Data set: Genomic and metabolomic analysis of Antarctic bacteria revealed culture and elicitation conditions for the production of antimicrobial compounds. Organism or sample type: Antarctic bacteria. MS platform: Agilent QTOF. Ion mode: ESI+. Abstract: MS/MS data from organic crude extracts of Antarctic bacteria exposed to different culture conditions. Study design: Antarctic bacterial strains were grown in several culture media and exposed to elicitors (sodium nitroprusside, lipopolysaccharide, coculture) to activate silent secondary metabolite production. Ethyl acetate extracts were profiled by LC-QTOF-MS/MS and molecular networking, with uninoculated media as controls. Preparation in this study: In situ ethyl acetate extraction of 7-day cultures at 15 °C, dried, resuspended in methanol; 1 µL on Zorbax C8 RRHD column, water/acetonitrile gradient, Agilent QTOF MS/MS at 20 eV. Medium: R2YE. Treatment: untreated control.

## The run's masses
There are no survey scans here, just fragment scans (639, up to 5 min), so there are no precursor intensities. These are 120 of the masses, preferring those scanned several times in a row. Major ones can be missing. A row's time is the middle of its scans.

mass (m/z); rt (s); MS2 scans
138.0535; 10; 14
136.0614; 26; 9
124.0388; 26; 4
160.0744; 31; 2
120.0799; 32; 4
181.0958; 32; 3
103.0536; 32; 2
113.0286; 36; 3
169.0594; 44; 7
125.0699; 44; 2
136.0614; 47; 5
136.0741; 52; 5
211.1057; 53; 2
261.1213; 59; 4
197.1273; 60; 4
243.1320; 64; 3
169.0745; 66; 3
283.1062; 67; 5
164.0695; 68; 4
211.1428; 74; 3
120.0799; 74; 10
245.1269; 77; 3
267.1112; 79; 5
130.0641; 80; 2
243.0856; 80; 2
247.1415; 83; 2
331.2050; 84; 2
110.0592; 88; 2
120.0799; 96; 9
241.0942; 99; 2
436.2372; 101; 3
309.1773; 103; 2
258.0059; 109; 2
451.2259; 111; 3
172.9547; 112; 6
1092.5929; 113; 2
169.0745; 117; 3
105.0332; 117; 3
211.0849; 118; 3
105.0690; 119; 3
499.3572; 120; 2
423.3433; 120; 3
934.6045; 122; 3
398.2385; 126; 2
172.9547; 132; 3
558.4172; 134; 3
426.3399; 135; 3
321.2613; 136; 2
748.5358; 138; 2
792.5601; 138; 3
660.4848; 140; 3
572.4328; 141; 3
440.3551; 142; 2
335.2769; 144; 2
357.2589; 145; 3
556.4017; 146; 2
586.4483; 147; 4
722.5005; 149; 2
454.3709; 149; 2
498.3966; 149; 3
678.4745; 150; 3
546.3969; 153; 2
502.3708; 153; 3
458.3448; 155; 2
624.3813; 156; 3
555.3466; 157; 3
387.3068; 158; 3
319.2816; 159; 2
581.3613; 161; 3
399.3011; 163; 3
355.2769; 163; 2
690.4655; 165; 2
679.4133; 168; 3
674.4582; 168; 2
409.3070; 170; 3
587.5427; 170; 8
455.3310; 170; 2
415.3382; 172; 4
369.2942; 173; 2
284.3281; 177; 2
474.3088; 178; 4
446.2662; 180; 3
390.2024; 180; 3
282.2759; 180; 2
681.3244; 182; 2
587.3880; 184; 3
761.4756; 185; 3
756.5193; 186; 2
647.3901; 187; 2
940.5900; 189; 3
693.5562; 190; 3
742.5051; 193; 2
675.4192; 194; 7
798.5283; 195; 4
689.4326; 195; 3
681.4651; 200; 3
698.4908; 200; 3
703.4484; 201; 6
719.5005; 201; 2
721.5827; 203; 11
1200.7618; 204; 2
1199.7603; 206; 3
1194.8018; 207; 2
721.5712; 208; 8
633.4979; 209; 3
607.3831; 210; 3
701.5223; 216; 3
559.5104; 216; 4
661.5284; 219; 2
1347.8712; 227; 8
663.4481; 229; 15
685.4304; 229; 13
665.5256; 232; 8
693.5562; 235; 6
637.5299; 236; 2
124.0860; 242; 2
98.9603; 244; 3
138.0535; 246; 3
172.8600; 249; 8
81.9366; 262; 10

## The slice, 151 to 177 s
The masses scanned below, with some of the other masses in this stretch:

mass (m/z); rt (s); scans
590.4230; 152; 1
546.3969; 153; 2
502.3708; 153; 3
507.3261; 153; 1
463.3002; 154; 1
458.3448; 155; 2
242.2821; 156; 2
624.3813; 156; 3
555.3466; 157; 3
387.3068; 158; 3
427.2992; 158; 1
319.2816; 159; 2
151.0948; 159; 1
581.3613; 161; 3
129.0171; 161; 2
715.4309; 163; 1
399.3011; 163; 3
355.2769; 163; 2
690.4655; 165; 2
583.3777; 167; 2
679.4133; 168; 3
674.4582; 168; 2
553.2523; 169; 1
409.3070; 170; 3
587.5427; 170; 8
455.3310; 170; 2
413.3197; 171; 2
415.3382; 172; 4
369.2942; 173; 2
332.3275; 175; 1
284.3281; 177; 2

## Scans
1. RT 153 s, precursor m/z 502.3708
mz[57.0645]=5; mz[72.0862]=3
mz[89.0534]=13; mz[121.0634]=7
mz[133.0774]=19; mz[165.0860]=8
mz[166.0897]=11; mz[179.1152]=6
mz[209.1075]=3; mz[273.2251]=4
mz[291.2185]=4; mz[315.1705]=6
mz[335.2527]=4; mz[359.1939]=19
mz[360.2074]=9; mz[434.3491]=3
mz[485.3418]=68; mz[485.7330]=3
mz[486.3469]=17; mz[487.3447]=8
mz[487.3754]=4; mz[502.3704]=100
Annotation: Best ion formula, uncertain: C27H52NO7+. This scan alone may not settle the call.

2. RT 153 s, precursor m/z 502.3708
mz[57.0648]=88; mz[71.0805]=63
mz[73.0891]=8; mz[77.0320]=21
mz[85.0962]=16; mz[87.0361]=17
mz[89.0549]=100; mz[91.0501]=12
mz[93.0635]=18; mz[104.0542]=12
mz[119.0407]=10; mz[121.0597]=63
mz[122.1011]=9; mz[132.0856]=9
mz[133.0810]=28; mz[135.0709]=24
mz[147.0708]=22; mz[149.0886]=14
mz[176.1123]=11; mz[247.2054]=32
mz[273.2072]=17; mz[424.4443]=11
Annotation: Best ion formula, uncertain: C27H52NO7+. Much of the strong signal is not assigned to this ion.

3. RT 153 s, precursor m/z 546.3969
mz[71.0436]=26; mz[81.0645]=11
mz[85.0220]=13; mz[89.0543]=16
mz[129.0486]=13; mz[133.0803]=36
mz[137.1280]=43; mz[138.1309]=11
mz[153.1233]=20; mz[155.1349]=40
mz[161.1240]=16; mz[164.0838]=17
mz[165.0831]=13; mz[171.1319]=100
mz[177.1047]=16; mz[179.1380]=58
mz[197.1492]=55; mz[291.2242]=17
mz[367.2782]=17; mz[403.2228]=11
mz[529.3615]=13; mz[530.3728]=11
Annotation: Composition C29H56NO8+; not identified further. This scan alone may not settle the call. Much of the strong signal is not assigned to this ion.

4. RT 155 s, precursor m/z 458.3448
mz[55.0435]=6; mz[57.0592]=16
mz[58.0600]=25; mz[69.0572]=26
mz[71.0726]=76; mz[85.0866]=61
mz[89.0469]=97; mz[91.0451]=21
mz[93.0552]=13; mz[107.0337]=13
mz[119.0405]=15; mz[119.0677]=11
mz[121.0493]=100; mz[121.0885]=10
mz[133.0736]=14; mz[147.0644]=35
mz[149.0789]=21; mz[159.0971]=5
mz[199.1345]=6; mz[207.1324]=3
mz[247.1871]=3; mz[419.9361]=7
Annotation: Best ion formula, uncertain: C25H48NO6+. Another ion of the same compound would help confirm this. Estimated probability 0.77.
Annotated peaks:
- m/z 93.0552 C3H9O3+
- m/z 107.0337 C3H7O4+
- m/z 121.0493 C4H9O4+
- m/z 147.0644 C6H11O4+
- m/z 149.0789 C6H13O4+

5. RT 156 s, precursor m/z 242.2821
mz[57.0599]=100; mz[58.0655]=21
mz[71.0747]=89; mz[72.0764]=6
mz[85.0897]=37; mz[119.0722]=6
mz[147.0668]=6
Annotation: Composition C16H36N+; not identified further. This scan alone may not settle the call. Much of the strong signal is not assigned to this ion.

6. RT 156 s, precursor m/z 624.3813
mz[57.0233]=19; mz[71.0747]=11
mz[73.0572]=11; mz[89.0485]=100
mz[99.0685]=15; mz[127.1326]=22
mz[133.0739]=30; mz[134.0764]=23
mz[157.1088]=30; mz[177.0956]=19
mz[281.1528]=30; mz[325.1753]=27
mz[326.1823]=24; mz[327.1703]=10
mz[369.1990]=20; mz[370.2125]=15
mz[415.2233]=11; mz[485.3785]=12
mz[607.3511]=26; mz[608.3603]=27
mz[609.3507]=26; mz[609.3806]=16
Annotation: Mass differences fit NH3 to 607.3511. No confident formula. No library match.

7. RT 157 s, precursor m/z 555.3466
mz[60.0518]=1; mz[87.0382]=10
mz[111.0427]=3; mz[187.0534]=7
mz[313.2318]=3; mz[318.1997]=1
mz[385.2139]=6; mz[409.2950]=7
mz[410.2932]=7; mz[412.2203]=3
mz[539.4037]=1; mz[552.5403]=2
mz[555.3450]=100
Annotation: Composition C28H52NaO9+; not identified further. This scan alone may not settle the call.

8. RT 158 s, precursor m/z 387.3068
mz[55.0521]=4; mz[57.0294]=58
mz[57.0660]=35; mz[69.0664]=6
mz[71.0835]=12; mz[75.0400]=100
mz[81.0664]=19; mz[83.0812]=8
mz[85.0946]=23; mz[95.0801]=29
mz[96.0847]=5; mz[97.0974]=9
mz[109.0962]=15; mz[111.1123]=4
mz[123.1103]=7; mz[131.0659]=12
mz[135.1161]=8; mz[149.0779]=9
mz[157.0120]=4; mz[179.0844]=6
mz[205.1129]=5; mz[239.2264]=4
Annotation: Best ion formula, uncertain: C22H43O5+. This scan alone may not settle the call. Much of the strong signal is not assigned to this ion.

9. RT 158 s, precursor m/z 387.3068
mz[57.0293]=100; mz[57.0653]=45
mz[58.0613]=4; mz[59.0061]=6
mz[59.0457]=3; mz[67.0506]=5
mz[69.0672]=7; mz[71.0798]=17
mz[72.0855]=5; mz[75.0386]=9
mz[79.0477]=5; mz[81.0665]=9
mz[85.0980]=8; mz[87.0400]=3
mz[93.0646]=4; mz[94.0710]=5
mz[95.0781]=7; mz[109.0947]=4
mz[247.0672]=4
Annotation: Best ion formula, uncertain: C22H43O5+. This scan alone may not settle the call. Much of the strong signal is not assigned to this ion.

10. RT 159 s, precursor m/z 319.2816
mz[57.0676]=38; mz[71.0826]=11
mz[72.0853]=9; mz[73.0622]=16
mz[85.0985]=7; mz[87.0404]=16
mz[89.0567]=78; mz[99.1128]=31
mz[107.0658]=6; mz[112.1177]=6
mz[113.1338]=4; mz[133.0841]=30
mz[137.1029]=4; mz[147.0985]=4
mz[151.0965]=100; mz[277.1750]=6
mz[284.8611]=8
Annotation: Neutral formula C18H38O4 ([M+H]+); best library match Triethylene Glycol Monododecyl Ether, SMILES CCCCCCCCCCCCOCCOCCOCCO. Chain, branch and double-bond positions are not determined.
Annotated peaks:
- m/z 151.0965 C6H15O4+ (loss of C12H24)

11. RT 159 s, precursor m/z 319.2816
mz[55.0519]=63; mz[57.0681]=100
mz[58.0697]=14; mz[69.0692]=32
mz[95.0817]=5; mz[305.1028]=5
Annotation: Best ion formula, uncertain: C18H39O4+. Estimated probability 0.57.
Annotated peaks:
- m/z 57.0681 C4H9+
- m/z 69.0692 C5H9+
Chance of each structure for C18H38O4 [M+H]+:
- octadecane-1,2,3,4-tetrol, CCCCCCCCCCCCCCC(O)C(O)C(O)CO: 28%
- something else: 72%

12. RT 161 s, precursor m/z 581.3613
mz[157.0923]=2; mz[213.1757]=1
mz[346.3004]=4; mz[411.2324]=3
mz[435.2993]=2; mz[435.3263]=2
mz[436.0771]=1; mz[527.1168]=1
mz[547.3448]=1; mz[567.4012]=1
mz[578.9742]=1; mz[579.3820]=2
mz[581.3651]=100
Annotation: Composition C30H54NaO9+; not identified further. This scan alone may not settle the call.

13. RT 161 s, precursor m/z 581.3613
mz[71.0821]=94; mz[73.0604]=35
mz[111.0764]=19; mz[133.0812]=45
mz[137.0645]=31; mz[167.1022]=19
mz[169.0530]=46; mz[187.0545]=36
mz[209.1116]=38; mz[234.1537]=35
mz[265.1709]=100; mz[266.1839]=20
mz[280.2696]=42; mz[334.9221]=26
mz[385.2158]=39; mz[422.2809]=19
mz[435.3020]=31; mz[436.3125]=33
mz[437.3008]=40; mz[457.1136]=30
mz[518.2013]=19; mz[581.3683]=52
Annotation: Composition C30H54NaO9+; not identified further. This scan alone may not settle the call. Much of the strong signal is not assigned to this ion.

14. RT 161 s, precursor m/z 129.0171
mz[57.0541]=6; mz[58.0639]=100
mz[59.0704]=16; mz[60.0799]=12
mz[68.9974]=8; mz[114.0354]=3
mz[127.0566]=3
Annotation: Composition C5H5O4+; not identified further. This scan alone may not settle the call. Much of the strong signal is not assigned to this ion.

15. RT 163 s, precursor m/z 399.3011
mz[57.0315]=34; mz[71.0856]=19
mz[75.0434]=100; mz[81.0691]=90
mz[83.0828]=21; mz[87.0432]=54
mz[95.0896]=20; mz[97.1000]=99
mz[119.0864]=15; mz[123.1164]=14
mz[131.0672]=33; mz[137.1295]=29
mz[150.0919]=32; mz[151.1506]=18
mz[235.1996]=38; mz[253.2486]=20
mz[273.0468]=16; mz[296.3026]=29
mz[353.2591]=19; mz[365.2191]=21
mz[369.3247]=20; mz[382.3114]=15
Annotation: Mass differences fit C2H6O to 353.2591. Low-mass fragments fit 97.1000 C7H13+, 87.0432 C4H7O2+, 75.0434 C3H7O2+, 71.0856 C5H11+. No confident formula. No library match.

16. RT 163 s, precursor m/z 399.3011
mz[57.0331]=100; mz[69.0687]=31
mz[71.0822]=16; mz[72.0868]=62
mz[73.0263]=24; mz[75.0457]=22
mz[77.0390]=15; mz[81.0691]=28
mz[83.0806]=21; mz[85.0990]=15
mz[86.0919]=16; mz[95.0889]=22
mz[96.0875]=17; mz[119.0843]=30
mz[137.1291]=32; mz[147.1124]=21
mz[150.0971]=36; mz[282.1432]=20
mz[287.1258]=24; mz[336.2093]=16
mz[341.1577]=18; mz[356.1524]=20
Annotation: Low-mass fragments fit 77.0390 C6H5+, 69.0687 C5H9+, 57.0331 C3H5O+. No confident formula. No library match.

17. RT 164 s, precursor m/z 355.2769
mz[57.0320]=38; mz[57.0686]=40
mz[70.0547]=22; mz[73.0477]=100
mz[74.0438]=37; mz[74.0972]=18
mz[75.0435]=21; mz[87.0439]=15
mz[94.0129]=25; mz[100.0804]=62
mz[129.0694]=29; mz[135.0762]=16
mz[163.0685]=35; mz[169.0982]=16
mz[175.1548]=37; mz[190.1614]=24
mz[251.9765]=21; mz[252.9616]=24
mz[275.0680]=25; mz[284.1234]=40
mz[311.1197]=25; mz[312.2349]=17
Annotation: Likely siloxane background ion. This scan alone may not settle the call. Estimated probability 0.93.

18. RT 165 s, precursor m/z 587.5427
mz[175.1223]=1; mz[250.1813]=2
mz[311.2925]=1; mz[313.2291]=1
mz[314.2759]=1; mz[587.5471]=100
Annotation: Best ion formula, uncertain: C36H72N2NaO2+. Another ion of the same compound would help confirm this.

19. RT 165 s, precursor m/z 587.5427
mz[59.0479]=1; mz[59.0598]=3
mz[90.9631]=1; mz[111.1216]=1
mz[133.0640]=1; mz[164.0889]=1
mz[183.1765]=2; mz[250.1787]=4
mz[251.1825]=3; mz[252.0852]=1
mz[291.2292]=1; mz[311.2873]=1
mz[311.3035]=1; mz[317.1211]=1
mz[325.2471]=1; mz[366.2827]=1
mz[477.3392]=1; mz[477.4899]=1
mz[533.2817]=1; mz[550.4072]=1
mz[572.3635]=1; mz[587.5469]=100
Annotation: Composition C36H72N2NaO2+; not identified further. Another ion of the same compound would help confirm this.

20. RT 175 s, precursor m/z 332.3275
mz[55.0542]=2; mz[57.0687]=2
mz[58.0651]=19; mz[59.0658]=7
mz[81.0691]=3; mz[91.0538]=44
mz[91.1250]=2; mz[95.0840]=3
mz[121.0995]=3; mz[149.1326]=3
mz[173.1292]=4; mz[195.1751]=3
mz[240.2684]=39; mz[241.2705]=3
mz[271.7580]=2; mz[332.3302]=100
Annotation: Benzyl-dimethyl-tetradecylammonium, CCCCCCCCCCCCCC[N+](C)(C)Cc1ccccc1 or a close isomer (C23H42N, [M]+). Estimated probability 0.94. Class: Benzene and substituted derivatives.
Annotated peaks:
- m/z 55.0542 C4H7+
- m/z 58.0651 C3H8N+
- m/z 81.0691 C6H9+
- m/z 91.0538 C7H7+
- m/z 95.0840 C7H11+
- m/z 121.0995 C9H13+
- m/z 149.1326 C11H17+ (loss of C12H25N)
- m/z 240.2684 C16H34N+ (loss of C7H8)
- m/z 332.3302 C23H42N+ (precursor)

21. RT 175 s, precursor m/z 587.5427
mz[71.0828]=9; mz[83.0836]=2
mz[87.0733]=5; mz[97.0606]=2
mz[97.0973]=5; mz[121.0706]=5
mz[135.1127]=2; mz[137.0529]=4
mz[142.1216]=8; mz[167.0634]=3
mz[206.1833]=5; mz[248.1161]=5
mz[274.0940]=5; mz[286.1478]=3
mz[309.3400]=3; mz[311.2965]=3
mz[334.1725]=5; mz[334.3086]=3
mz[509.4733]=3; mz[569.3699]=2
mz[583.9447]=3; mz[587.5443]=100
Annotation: Best ion formula, uncertain: C36H72N2NaO2+. Another ion of the same compound would help confirm this.

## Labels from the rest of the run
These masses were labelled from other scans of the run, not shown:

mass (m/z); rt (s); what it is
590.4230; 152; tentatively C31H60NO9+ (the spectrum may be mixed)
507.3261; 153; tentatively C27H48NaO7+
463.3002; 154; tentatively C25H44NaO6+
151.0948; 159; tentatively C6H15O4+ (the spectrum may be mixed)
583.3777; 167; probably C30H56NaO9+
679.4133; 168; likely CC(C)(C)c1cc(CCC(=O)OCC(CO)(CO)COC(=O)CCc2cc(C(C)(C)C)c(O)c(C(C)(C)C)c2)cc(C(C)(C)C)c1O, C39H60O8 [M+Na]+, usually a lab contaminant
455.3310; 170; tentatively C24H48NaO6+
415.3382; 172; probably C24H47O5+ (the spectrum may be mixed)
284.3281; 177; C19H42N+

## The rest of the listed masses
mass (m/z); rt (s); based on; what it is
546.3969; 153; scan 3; probably C29H56NO8+ (the spectrum may be mixed)
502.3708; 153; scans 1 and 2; tentatively C27H52NO7+
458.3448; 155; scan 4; tentatively C25H48NO6+
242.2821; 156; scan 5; probably C16H36N+ (the spectrum may be mixed)
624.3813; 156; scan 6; unknown
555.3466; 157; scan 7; probably C28H52NaO9+
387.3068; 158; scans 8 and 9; tentatively C22H43O5+ (the spectrum may be mixed)
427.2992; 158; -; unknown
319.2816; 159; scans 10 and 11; putatively Triethylene Glycol Monododecyl Ether or an isomer, C18H38O4 [M+H]+, usually a lab contaminant
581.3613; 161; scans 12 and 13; probably C30H54NaO9+
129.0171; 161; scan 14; probably C5H5O4+ (the spectrum may be mixed)
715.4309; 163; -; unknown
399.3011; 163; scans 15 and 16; unknown
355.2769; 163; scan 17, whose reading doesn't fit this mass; unknown
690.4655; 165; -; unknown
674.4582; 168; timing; probably [M+NH4]+ of the molecule that gives 679.4133 (C39H60O8), usually a lab contaminant
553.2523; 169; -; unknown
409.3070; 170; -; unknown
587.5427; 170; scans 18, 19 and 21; tentatively C36H72N2NaO2+
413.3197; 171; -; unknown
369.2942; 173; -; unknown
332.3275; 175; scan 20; Benzyl-dimethyl-tetradecylammonium or an isomer, C23H42N [M]+, usually a lab contaminant

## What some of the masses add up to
- At 168 s, 2 masses probably come from one molecule, likely CC(C)(C)c1cc(CCC(=O)OCC(CO)(CO)COC(=O)CCc2cc(C(C)(C)C)c(O)c(C(C)(C)C)c2)cc(C(C)(C)C)c1O (C39H60O8), usually a lab contaminant: 679.4133 [M+Na]+ and 674.4582 [M+NH4]+.